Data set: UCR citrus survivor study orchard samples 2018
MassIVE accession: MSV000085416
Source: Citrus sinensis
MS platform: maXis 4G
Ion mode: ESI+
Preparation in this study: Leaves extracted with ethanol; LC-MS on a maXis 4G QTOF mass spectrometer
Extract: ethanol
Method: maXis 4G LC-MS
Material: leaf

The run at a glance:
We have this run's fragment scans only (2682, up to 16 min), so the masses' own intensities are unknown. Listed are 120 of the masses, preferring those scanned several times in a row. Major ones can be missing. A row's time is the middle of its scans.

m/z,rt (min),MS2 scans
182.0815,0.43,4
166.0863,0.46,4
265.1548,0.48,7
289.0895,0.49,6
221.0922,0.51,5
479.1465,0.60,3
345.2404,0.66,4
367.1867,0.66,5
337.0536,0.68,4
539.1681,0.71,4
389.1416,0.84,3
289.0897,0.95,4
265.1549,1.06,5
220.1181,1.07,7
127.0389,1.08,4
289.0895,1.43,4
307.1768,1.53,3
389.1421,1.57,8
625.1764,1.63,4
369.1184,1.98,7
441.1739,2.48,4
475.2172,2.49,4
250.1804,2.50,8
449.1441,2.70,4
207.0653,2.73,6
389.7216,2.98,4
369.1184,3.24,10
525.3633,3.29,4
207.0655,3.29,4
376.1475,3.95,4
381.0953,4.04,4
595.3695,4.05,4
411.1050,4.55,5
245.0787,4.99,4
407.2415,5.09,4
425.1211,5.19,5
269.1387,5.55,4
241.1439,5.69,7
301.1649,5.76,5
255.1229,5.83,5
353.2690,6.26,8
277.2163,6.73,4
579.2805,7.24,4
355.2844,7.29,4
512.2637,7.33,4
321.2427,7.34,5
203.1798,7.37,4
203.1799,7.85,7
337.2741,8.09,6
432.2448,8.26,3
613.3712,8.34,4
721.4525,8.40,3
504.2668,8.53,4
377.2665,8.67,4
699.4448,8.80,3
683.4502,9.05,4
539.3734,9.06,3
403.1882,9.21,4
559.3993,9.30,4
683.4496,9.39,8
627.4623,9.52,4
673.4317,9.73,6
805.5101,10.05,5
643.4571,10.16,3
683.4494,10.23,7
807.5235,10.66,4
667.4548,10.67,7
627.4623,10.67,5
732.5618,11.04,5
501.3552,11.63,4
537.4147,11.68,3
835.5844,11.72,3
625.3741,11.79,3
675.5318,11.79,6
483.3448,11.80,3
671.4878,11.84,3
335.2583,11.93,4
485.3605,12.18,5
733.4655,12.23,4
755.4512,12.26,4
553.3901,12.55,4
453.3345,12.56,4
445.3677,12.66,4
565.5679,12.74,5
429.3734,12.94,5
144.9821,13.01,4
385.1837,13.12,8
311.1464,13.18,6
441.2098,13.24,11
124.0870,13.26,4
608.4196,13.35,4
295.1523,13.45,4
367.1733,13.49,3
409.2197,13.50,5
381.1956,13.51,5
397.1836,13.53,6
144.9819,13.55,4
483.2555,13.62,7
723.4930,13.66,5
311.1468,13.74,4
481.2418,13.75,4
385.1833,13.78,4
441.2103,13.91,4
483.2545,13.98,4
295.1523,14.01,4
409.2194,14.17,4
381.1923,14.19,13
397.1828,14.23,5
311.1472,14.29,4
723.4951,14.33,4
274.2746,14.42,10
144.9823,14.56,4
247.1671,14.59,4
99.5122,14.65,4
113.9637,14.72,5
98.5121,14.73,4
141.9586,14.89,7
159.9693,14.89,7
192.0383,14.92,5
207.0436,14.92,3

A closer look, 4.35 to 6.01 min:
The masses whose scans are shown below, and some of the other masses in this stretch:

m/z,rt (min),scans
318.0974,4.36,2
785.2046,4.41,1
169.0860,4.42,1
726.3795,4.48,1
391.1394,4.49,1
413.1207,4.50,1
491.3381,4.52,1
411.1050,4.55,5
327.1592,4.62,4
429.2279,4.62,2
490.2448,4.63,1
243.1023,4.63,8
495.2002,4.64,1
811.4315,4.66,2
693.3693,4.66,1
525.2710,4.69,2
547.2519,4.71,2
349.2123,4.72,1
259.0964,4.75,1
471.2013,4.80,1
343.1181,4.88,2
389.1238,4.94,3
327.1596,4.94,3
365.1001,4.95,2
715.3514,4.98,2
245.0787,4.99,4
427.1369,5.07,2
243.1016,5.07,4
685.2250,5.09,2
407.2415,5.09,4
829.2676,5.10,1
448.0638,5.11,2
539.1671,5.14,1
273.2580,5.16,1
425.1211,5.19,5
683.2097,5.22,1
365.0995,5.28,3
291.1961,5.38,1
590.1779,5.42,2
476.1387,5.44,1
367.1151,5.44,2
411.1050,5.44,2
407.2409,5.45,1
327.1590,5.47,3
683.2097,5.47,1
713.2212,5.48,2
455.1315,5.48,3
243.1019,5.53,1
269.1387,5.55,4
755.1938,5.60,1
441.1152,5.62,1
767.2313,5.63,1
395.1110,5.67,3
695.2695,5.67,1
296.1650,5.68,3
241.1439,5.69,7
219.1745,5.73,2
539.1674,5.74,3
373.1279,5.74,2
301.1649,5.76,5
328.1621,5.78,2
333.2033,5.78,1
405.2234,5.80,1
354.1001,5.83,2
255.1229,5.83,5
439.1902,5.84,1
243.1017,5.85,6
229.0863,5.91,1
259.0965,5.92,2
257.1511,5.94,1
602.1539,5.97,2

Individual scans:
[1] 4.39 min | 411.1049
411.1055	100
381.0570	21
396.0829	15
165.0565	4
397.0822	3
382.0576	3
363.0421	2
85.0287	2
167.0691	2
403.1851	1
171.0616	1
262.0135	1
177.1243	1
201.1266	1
Likely formula C20H20O8 ([M+Na]+, ion C20H20NaO8+).

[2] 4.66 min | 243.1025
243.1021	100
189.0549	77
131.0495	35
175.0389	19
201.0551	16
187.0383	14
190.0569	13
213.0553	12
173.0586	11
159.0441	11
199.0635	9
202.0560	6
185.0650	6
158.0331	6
Ion formula C15H15O3+; adduct and structure open. (p = 1.00).
Peaks:
- 243.1021 C15H15O3+ precursor
- 213.0553 C13H9O3+ (C2H6 lost)
- 201.0551 C12H9O3+ (C3H6 lost)
- 189.0549 C11H9O3+ (C4H6 lost)
- 187.0383 C11H7O3+ (C4H8 lost)
- 175.0389 C10H7O3+ (C5H8 lost)
- 173.0586 C11H9O2+ (C4H6O lost)
- 159.0441 C10H7O2+ (C5H8O lost)
- 131.0495 C9H7O+ (C6H8O2 lost)

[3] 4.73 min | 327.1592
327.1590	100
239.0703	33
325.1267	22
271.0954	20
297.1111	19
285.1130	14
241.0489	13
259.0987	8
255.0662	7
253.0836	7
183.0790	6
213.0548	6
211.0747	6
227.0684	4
Likely formula C20H22O4 ([M+H]+, ion C20H23O4+). (p = 0.97).
Peaks:
- 327.1590 C20H23O4+ precursor
- 297.1111 C18H17O4+ (C2H6 lost)
- 285.1130 C17H17O4+ (C3H6 lost)
- 271.0954 C16H15O4+ (C4H8 lost)
- 241.0489 C14H9O4+ (C6H14 lost)
- 239.0703 C15H11O3+ (C5H12O lost)
- 213.0548 C13H9O3+ (C7H14O lost)
- 211.0747 C14H11O2+ (C6H12O2 lost)
Possible structures for C20H22O4 [M+H]+ (probability):
- Dentatin, C=CC(C)(C)c1c2c(c(OC)c3ccc(=O)oc13)C=CC(C)(C)O2 29%
- C=CC(C)(C)c1c(OC)c2c(c3ccc(=O)oc13)OC(C)(C)C=C2 17%
- none of these 54%

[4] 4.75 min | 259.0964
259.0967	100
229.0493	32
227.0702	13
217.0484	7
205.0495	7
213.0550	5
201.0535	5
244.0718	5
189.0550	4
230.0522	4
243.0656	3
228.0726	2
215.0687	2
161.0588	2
Likely formula C15H14O4 ([M+H]+, ion C15H15O4+). (p = 0.91).
Peaks:
- 259.0967 C15H15O4+ precursor
- 243.0656 C14H11O4+ (CH4 lost)
- 229.0493 C13H9O4+ (C2H6 lost)
- 227.0702 C14H11O3+ (CH4O lost)
- 217.0484 C12H9O4+ (C3H6 lost)
- 213.0550 C13H9O3+ (C2H6O lost)
- 205.0495 C11H9O4+ (C4H6 lost)
- 201.0535 C12H9O3+ (C3H6O lost)
- 189.0550 C11H9O3+ (C4H6O lost)
- 161.0588 C10H9O2+ (C5H6O2 lost)
Possible structures for C15H14O4 [M+H]+ (probability):
- Xanthoxyletin, COc1c2c(cc3oc(=O)ccc13)OC(C)(C)C=C2 24%
- 5-Methoxyseselin, COc1cc2c(c3oc(=O)ccc13)C=CC(C)(C)O2 7%
- none of these 69%

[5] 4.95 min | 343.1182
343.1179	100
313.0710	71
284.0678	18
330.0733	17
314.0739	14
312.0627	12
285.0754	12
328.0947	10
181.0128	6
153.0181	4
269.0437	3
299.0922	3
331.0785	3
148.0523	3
Level 3: C19H18O6 | [M+H]+ | 6-Demethoxytangeretin or isomer | c1cc(-c2cc(=O)c3c(OC)cc(OC)c(OC)c3o2)ccc1OC.
Peaks:
- 343.1179 C19H19O6+ precursor
- 328.0947 C18H16O6+•
- 313.0710 C17H13O6+ (C2H6 lost)
- 299.0922 C17H15O5+ (C2H4O lost)
- 285.0754 C16H13O5+ (C3H6O lost)
- 284.0678 C16H12O5+•
- 181.0128 C8H5O5+ (C11H14O lost)
- 153.0181 C7H5O4+ (C12H14O2 lost)

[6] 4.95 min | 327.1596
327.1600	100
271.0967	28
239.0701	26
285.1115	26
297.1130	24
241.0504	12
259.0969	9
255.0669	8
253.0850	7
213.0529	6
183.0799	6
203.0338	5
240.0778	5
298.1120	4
Likely formula C20H22O4 ([M+H]+, ion C20H23O4+). (p = 0.98).
Peaks:
- 327.1600 C20H23O4+ precursor
- 297.1130 C18H17O4+ (C2H6 lost)
- 285.1115 C17H17O4+ (C3H6 lost)
- 271.0967 C16H15O4+ (C4H8 lost)
- 259.0969 C15H15O4+ (C5H8 lost)
- 253.0850 C16H13O3+ (C4H10O lost)
- 240.0778 C15H12O3+•
- 239.0701 C15H11O3+ (C5H12O lost)
- 203.0338 C11H7O4+ (C9H16 lost)
- 183.0799 C13H11O+ (C7H12O3 lost)
Possible structures for C20H22O4 [M+H]+ (probability):
- Dentatin, C=CC(C)(C)c1c2c(c(OC)c3ccc(=O)oc13)C=CC(C)(C)O2 29%
- C=CC(C)(C)c1c(OC)c2c(c3ccc(=O)oc13)OC(C)(C)C=C2 17%
- none of these 54%

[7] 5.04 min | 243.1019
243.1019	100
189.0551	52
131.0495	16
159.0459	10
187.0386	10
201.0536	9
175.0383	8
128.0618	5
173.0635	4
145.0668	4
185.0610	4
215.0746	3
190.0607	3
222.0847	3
Ion formula C15H15O3+; adduct and structure open. (p = 1.00).
Peaks:
- 243.1019 C15H15O3+ precursor
- 201.0536 C12H9O3+ (C3H6 lost)
- 189.0551 C11H9O3+ (C4H6 lost)
- 187.0386 C11H7O3+ (C4H8 lost)
- 175.0383 C10H7O3+ (C5H8 lost)
- 131.0495 C9H7O+ (C6H8O2 lost)

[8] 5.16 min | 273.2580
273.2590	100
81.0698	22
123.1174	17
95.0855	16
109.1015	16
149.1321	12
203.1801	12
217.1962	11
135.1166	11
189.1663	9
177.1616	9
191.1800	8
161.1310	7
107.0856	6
Ion formula C20H33+; adduct and structure open. (p = 1.00).
Peaks:
- 273.2590 C20H33+ precursor
- 203.1801 C15H23+ (C5H10 lost)
- 191.1800 C14H23+ (C6H10 lost)
- 149.1321 C11H17+ (C9H16 lost)
- 135.1166 C10H15+ (C10H18 lost)
- 123.1174 C9H15+ (C11H18 lost)
- 109.1015 C8H13+ (C12H20 lost)
- 107.0856 C8H11+ (C12H22 lost)
- 95.0855 C7H11+ (C13H22 lost)
- 81.0698 C6H9+ (C14H24 lost)

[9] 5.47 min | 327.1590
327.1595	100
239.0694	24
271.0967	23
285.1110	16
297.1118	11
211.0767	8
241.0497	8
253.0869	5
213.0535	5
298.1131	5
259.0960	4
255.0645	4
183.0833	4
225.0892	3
Likely formula C20H22O4 ([M+H]+, ion C20H23O4+). (p = 0.98).
Peaks:
- 297.1118 C18H17O4+ (C2H6 lost)
- 285.1110 C17H17O4+ (C3H6 lost)
- 271.0967 C16H15O4+ (C4H8 lost)
- 259.0960 C15H15O4+ (C5H8 lost)
- 255.0645 C15H11O4+ (C5H12 lost)
- 241.0497 C14H9O4+ (C6H14 lost)
- 239.0694 C15H11O3+ (C5H12O lost)
- 213.0535 C13H9O3+ (C7H14O lost)
Possible structures for C20H22O4 [M+H]+ (probability):
- Dentatin, C=CC(C)(C)c1c2c(c(OC)c3ccc(=O)oc13)C=CC(C)(C)O2 29%
- C=CC(C)(C)c1c(OC)c2c(c3ccc(=O)oc13)OC(C)(C)C=C2 17%
- none of these 54%

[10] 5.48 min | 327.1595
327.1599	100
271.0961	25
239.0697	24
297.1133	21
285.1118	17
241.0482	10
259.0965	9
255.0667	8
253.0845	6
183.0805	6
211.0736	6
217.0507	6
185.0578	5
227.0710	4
Likely formula C20H22O4 ([M+H]+, ion C20H23O4+). (p = 0.99).
Peaks:
- 327.1599 C20H23O4+ precursor
- 285.1118 C17H17O4+ (C3H6 lost)
- 271.0961 C16H15O4+ (C4H8 lost)
- 259.0965 C15H15O4+ (C5H8 lost)
- 239.0697 C15H11O3+ (C5H12O lost)
- 227.0710 C14H11O3+ (C6H12O lost)
- 183.0805 C13H11O+ (C7H12O3 lost)
Possible structures for C20H22O4 [M+H]+ (probability):
- Dentatin, C=CC(C)(C)c1c2c(c(OC)c3ccc(=O)oc13)C=CC(C)(C)O2 29%
- C=CC(C)(C)c1c(OC)c2c(c3ccc(=O)oc13)OC(C)(C)C=C2 17%
- none of these 54%

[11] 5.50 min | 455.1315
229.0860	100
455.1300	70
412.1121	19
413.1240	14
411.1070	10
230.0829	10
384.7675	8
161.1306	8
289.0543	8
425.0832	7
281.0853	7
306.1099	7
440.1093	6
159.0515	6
Ion formula C22H24NaO9+; adduct and structure open. (p = 0.96).
Peaks:
- 455.1300 C22H24NaO9+ precursor
- 425.0832 C20H18NaO9+ (C2H6 lost)
- 413.1240 C22H21O8+
- 412.1121 C20H21NaO8+•
- 289.0543 C11H13O9+ (C11H11Na lost)
- 229.0860 C14H13O3+

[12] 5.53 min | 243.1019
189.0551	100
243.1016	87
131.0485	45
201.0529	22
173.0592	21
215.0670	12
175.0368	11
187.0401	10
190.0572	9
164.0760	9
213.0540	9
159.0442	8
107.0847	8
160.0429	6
Ion formula C15H15O3+; adduct and structure open. (p = 1.00).
Peaks:
- 243.1016 C15H15O3+ precursor
- 213.0540 C13H9O3+ (C2H6 lost)
- 189.0551 C11H9O3+ (C4H6 lost)
- 173.0592 C11H9O2+ (C4H6O lost)
- 159.0442 C10H7O2+ (C5H8O lost)
- 131.0485 C9H7O+ (C6H8O2 lost)
- 107.0847 C8H11+ (C7H4O3 lost)

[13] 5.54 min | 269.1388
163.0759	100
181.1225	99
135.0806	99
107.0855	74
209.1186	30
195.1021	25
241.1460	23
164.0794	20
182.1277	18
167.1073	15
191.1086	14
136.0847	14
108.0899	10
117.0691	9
Ion formula C14H21O5+; adduct and structure open. (p = 1.00).
Peaks:
- 195.1021 C11H15O3+ (C3H6O2 lost)
- 181.1225 C11H17O2+ (C3H4O3 lost)
- 167.1073 C10H15O2+ (C4H6O3 lost)
- 163.0759 C10H11O2+ (C4H10O3 lost)
- 135.0806 C9H11O+ (C5H10O4 lost)
- 117.0691 C9H9+ (C5H12O5 lost)
- 107.0855 C8H11+ (C6H10O5 lost)

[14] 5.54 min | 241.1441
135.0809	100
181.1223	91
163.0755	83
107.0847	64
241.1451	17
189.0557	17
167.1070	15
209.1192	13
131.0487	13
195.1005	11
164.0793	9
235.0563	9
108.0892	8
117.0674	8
Likely formula C13H20O4 ([M+H]+, ion C13H21O4+). (p = 0.94).
Peaks:
- 241.1451 C13H21O4+ precursor
- 195.1005 C11H15O3+ (C2H6O lost)
- 181.1223 C11H17O2+ (C2H4O2 lost)
- 167.1070 C10H15O2+ (C3H6O2 lost)
- 163.0755 C10H11O2+
- 135.0809 C9H11O+ (C4H10O3 lost)
- 131.0487 C9H7O+
- 107.0847 C8H11+ (C5H10O4 lost)

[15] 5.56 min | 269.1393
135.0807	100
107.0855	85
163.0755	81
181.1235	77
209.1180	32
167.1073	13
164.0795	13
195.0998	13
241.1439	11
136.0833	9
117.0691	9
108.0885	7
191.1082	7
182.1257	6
Ion formula C14H21O5+; adduct and structure open. (p = 1.00).
Peaks:
- 241.1439 C13H21O4+ (CO lost)
- 209.1180 C12H17O3+ (C2H4O2 lost)
- 167.1073 C10H15O2+ (C4H6O3 lost)
- 163.0755 C10H11O2+ (C4H10O3 lost)
- 135.0807 C9H11O+ (C5H10O4 lost)
- 117.0691 C9H9+ (C5H12O5 lost)
- 107.0855 C8H11+ (C6H10O5 lost)

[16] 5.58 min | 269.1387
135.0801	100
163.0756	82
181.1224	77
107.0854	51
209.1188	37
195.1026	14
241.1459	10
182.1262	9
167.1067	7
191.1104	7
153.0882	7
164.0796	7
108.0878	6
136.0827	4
Ion formula C14H21O5+; adduct and structure open. (p = 1.00).
Peaks:
- 181.1224 C11H17O2+ (C3H4O3 lost)
- 167.1067 C10H15O2+ (C4H6O3 lost)
- 163.0756 C10H11O2+ (C4H10O3 lost)
- 135.0801 C9H11O+ (C5H10O4 lost)
- 107.0854 C8H11+ (C6H10O5 lost)

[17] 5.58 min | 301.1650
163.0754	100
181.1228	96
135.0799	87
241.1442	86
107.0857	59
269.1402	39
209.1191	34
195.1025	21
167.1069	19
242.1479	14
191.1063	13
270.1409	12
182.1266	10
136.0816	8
Likely formula C15H24O6 ([M+H]+, ion C15H25O6+). (p = 0.97).
Peaks:
- 241.1442 C13H21O4+ (C2H4O2 lost)
- 191.1063 C12H15O2+
- 181.1228 C11H17O2+ (C4H8O4 lost)
- 167.1069 C10H15O2+ (C5H10O4 lost)
- 163.0754 C10H11O2+
- 135.0799 C9H11O+ (C6H14O5 lost)
- 107.0857 C8H11+ (C7H14O6 lost)

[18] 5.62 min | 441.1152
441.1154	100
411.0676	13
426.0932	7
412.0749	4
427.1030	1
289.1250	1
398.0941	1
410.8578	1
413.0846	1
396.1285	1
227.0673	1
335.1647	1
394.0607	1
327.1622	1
Likely formula C21H22O9 ([M+Na]+, ion C21H22NaO9+). (p = 0.96).
Peaks:
- 441.1154 C21H22NaO9+ precursor
- 426.0932 C20H19NaO9+•
- 413.0846 C19H18NaO9+ (C2H4 lost)
- 412.0749 C19H17NaO9+•
- 411.0676 C19H16NaO9+ (C2H6 lost)
- 227.0673 C12H12NaO3+
Possible structures for C21H22O9 [M+Na]+ (probability):
- Natsudaidain, COc1ccc(-c2oc3c(OC)c(OC)c(OC)c(OC)c3c(=O)c2O)cc1OC 16%
- Gardenin A, COc1cc(-c2cc(=O)c3c(O)c(OC)c(OC)c(OC)c3o2)cc(OC)c1OC 4%
- COc1ccc(-c2oc3c(OC)c(OC)c(OC)c(O)c3c(=O)c2OC)cc1OC 4%
- none of these 76%

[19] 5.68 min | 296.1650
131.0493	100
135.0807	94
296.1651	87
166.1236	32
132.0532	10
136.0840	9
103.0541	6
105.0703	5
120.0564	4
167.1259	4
Ion formula C19H22NO2+; adduct and structure open. (p = 1.00).
Peaks:
- 296.1651 C19H22NO2+ precursor
- 135.0807 C9H11O+ (C10H11NO lost)
- 131.0493 C9H7O+ (C10H15NO lost)
- 105.0703 C8H9+ (C11H13NO2 lost)
- 103.0541 C8H7+ (C11H15NO2 lost)

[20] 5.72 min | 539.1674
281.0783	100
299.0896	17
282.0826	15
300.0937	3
Ion formula C30H28NaO8+; adduct and structure open. (p = 0.99).
Peaks:
- 299.0896 C15H16NaO5+
- 281.0783 C15H14NaO4+

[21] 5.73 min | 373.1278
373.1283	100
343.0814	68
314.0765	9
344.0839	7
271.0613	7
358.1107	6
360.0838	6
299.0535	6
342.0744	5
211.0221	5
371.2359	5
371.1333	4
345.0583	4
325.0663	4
Likely formula C20H20O7 ([M+H]+, ion C20H21O7+). (p = 0.92).
Peaks:
- 373.1283 C20H21O7+ precursor
- 343.0814 C18H15O7+ (C2H6 lost)
Possible structures for C20H20O7 [M+H]+ (probability):
- Tangeritin, COc1ccc(-c2cc(=O)c3c(OC)c(OC)c(OC)c(OC)c3o2)cc1 14%
- Sinensetin, COc1ccc(-c2cc(=O)c3c(OC)c(OC)c(OC)cc3o2)cc1OC 7%
- none of these 79%

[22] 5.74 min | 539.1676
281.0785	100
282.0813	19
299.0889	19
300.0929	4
Ion formula C30H28NaO8+; adduct and structure open. (p = 0.99).
Peaks:
- 299.0889 C15H16NaO5+
- 281.0785 C15H14NaO4+

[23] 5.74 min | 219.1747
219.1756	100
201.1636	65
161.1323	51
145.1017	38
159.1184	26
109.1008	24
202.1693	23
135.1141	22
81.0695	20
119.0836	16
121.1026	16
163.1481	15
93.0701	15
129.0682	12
Ion formula C15H23O+; adduct and structure open. (p = 1.00).
Peaks:
- 219.1756 C15H23O+ precursor
- 201.1636 C15H21+ (H2O lost)
- 163.1481 C12H19+ (C3H4O lost)
- 161.1323 C12H17+ (C3H6O lost)
- 145.1017 C11H13+ (C4H10O lost)
- 109.1008 C8H13+ (C7H10O lost)
- 93.0701 C7H9+ (C8H14O lost)
- 81.0695 C6H9+ (C9H14O lost)
Possible structures for C15H22O [M+H]+ (probability):
- Buddledin C, C=C1CCC=C(C)C(=O)CC2C1CC2(C)C 21%
- Solavetivone, C=C(C)C1CCC2(C1)C(C)=CC(=O)CC2C 6%
- 8,12,12-trimethylbicyclo[9.1.0]dodeca-2,7-dien-4-one, CC1=CCCC(=O)C=CC2C(CC1)C2(C)C 4%
- none of these 69%

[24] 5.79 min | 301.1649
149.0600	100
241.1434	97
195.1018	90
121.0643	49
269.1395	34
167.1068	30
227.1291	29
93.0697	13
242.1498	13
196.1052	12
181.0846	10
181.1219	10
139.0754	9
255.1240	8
Likely formula C15H24O6 ([M+H]+, ion C15H25O6+). (p = 0.98).
Peaks:
- 241.1434 C13H21O4+ (C2H4O2 lost)
- 195.1018 C11H15O3+ (C4H10O3 lost)
- 181.1219 C11H17O2+ (C4H8O4 lost)
- 167.1068 C10H15O2+ (C5H10O4 lost)
- 149.0600 C9H9O2+
- 139.0754 C8H11O2+ (C7H14O4 lost)
- 121.0643 C8H9O+ (C7H16O5 lost)
- 93.0697 C7H9+

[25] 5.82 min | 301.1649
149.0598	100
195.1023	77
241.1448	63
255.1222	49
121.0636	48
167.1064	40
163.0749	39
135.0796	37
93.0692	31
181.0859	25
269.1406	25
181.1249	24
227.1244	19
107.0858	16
Likely formula C15H24O6 ([M+H]+, ion C15H25O6+). (p = 0.97).
Peaks:
- 255.1222 C13H19O5+ (C2H6O lost)
- 195.1023 C11H15O3+ (C4H10O3 lost)
- 181.0859 C10H13O3+ (C5H12O3 lost)
- 167.1064 C10H15O2+ (C5H10O4 lost)
- 163.0749 C10H11O2+
- 149.0598 C9H9O2+
- 135.0796 C9H11O+ (C6H14O5 lost)
- 107.0858 C8H11+ (C7H14O6 lost)
- 93.0692 C7H9+

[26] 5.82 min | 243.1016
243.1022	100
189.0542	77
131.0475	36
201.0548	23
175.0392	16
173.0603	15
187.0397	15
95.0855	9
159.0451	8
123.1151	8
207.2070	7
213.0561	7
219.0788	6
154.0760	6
Ion formula C15H15O3+; adduct and structure open. (p = 1.00).
Peaks:
- 243.1022 C15H15O3+ precursor
- 201.0548 C12H9O3+ (C3H6 lost)
- 189.0542 C11H9O3+ (C4H6 lost)
- 187.0397 C11H7O3+ (C4H8 lost)
- 175.0392 C10H7O3+ (C5H8 lost)
- 173.0603 C11H9O2+ (C4H6O lost)
- 95.0855 C7H11+ (C8H4O3 lost)

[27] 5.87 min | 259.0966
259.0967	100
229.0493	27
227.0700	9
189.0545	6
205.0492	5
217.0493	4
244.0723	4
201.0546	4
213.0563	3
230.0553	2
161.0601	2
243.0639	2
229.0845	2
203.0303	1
Likely formula C15H14O4 ([M+H]+, ion C15H15O4+). (p = 0.91). Likely class: Coumarins and derivatives.
Peaks:
- 259.0967 C15H15O4+ precursor
- 244.0723 C14H12O4+•
- 229.0493 C13H9O4+ (C2H6 lost)
- 227.0700 C14H11O3+ (CH4O lost)
- 217.0493 C12H9O4+ (C3H6 lost)
- 205.0492 C11H9O4+ (C4H6 lost)
- 201.0546 C12H9O3+ (C3H6O lost)
- 189.0545 C11H9O3+ (C4H6O lost)
- 161.0601 C10H9O2+ (C5H6O2 lost)
Possible structures for C15H14O4 [M+H]+ (probability):
- Xanthoxyletin, COc1c2c(cc3oc(=O)ccc13)OC(C)(C)C=C2 24%
- 5-Methoxyseselin, COc1cc2c(c3oc(=O)ccc13)C=CC(C)(C)O2 7%
- none of these 69%

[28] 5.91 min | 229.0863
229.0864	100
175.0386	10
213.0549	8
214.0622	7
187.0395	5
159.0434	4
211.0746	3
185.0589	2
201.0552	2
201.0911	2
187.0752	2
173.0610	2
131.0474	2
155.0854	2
Ion formula C14H13O3+; adduct and structure open. (p = 1.00).
Peaks:
- 229.0864 C14H13O3+ precursor
- 214.0622 C13H10O3+•
- 213.0549 C13H9O3+ (CH4 lost)
- 211.0746 C14H11O2+ (H2O lost)
- 201.0911 C13H13O2+ (CO lost)
- 201.0552 C12H9O3+ (C2H4 lost)
- 187.0752 C12H11O2+ (C2H2O lost)
- 187.0395 C11H7O3+ (C3H6 lost)
- 185.0589 C12H9O2+ (C2H4O lost)
- 175.0386 C10H7O3+ (C4H6 lost)
- 159.0434 C10H7O2+ (C4H6O lost)
- 155.0854 C12H11+ (C2H2O3 lost)

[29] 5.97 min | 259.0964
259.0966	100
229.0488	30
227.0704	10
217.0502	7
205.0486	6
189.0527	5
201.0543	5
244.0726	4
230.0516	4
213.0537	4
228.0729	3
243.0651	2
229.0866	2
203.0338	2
Ion formula C15H15O4+; adduct and structure open. (p = 1.00).
Peaks:
- 259.0966 C15H15O4+ precursor
- 244.0726 C14H12O4+•
- 243.0651 C14H11O4+ (CH4 lost)
- 229.0866 C14H13O3+ (CH2O lost)
- 229.0488 C13H9O4+ (C2H6 lost)
- 227.0704 C14H11O3+ (CH4O lost)
- 217.0502 C12H9O4+ (C3H6 lost)
- 213.0537 C13H9O3+ (C2H6O lost)
- 205.0486 C11H9O4+ (C4H6 lost)
- 203.0338 C11H7O4+ (C4H8 lost)
- 201.0543 C12H9O3+ (C3H6O lost)

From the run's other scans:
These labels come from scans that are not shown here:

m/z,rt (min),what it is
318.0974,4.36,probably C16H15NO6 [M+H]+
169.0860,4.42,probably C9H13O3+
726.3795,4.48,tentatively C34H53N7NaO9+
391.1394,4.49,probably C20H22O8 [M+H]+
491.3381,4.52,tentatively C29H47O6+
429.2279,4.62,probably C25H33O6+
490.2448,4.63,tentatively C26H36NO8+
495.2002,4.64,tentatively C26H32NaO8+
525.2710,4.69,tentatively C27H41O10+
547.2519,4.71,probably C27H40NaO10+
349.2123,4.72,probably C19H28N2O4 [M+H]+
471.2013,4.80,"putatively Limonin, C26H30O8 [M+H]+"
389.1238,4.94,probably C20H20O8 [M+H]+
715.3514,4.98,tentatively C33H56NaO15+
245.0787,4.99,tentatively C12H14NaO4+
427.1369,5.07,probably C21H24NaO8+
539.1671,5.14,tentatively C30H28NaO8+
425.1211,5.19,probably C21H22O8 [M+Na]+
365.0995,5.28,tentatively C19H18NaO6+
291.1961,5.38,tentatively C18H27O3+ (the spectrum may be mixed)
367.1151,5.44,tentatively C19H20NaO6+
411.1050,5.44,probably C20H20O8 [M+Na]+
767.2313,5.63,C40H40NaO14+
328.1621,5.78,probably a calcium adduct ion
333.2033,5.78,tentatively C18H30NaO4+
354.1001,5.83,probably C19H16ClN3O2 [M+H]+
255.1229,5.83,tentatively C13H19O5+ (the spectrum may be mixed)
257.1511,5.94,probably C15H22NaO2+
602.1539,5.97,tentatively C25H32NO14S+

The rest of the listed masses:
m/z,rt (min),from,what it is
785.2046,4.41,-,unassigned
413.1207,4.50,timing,probably [M+Na]+ of the molecule that gives 391.1394 (C20H22O8)
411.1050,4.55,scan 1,probably C20H20O8 [M+Na]+
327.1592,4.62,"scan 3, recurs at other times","probably C20H22O4 [M+H]+ (perhaps background, or a peak's tail)"
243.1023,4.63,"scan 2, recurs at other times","C15H15O3+ (perhaps background, or a peak's tail)"
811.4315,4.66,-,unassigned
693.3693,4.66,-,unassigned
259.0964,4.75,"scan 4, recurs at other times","probably C15H14O4 [M+H]+ (perhaps background, or a peak's tail)"
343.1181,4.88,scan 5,"tentatively 6-Demethoxytangeretin or an isomer, C19H18O6 [M+H]+"
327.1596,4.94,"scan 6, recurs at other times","probably C20H22O4 [M+H]+ (perhaps background, or a peak's tail)"
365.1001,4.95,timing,probably [M+Na]+ of the molecule that gives 343.1181 (tentatively 6-Demethoxytangeretin or an isomer)
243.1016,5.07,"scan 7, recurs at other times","C15H15O3+ (perhaps background, or a peak's tail)"
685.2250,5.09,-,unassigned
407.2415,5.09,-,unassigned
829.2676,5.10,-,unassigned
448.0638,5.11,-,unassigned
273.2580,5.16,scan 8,C20H33+
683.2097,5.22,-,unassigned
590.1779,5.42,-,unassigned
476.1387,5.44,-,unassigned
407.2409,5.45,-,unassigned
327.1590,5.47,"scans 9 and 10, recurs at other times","probably C20H22O4 [M+H]+ (perhaps background, or a peak's tail)"
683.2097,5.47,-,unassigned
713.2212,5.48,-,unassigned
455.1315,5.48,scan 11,C22H24NaO9+
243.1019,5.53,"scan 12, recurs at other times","C15H15O3+ (perhaps background, or a peak's tail)"
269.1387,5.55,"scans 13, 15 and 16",C14H21O5+
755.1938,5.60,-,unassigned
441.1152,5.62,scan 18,probably C21H22O9 [M+Na]+
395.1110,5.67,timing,probably [M+Na]+ of the molecule that gives 373.1279 (C20H20O7)
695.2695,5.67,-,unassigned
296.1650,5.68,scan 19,C19H22NO2+
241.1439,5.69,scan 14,probably C13H20O4 [M+H]+
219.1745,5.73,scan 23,C15H23O+
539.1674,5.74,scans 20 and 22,C30H28NaO8+
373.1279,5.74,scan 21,probably C20H20O7 [M+H]+
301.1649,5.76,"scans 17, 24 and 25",probably C15H24O6 [M+H]+
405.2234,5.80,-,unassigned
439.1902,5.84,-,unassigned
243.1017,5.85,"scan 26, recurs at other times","C15H15O3+ (perhaps background, or a peak's tail)"
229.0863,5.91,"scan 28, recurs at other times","C14H13O3+ (perhaps background, or a peak's tail)"
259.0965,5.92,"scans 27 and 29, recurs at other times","probably C15H14O4 [M+H]+ (perhaps background, or a peak's tail)"

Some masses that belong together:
- At 4.49 min, 2 masses probably come from one molecule, C20H22O8: 391.1394 [M+H]+ and 413.1207 [M+Na]+.
- At 4.88 min, 2 masses probably come from one molecule, tentatively 6-Demethoxytangeretin or an isomer (C19H18O6): 343.1181 [M+H]+ and 365.1001 [M+Na]+.
- At 5.74 min, 2 masses probably come from one molecule, C20H20O7: 373.1279 [M+H]+ and 395.1110 [M+Na]+.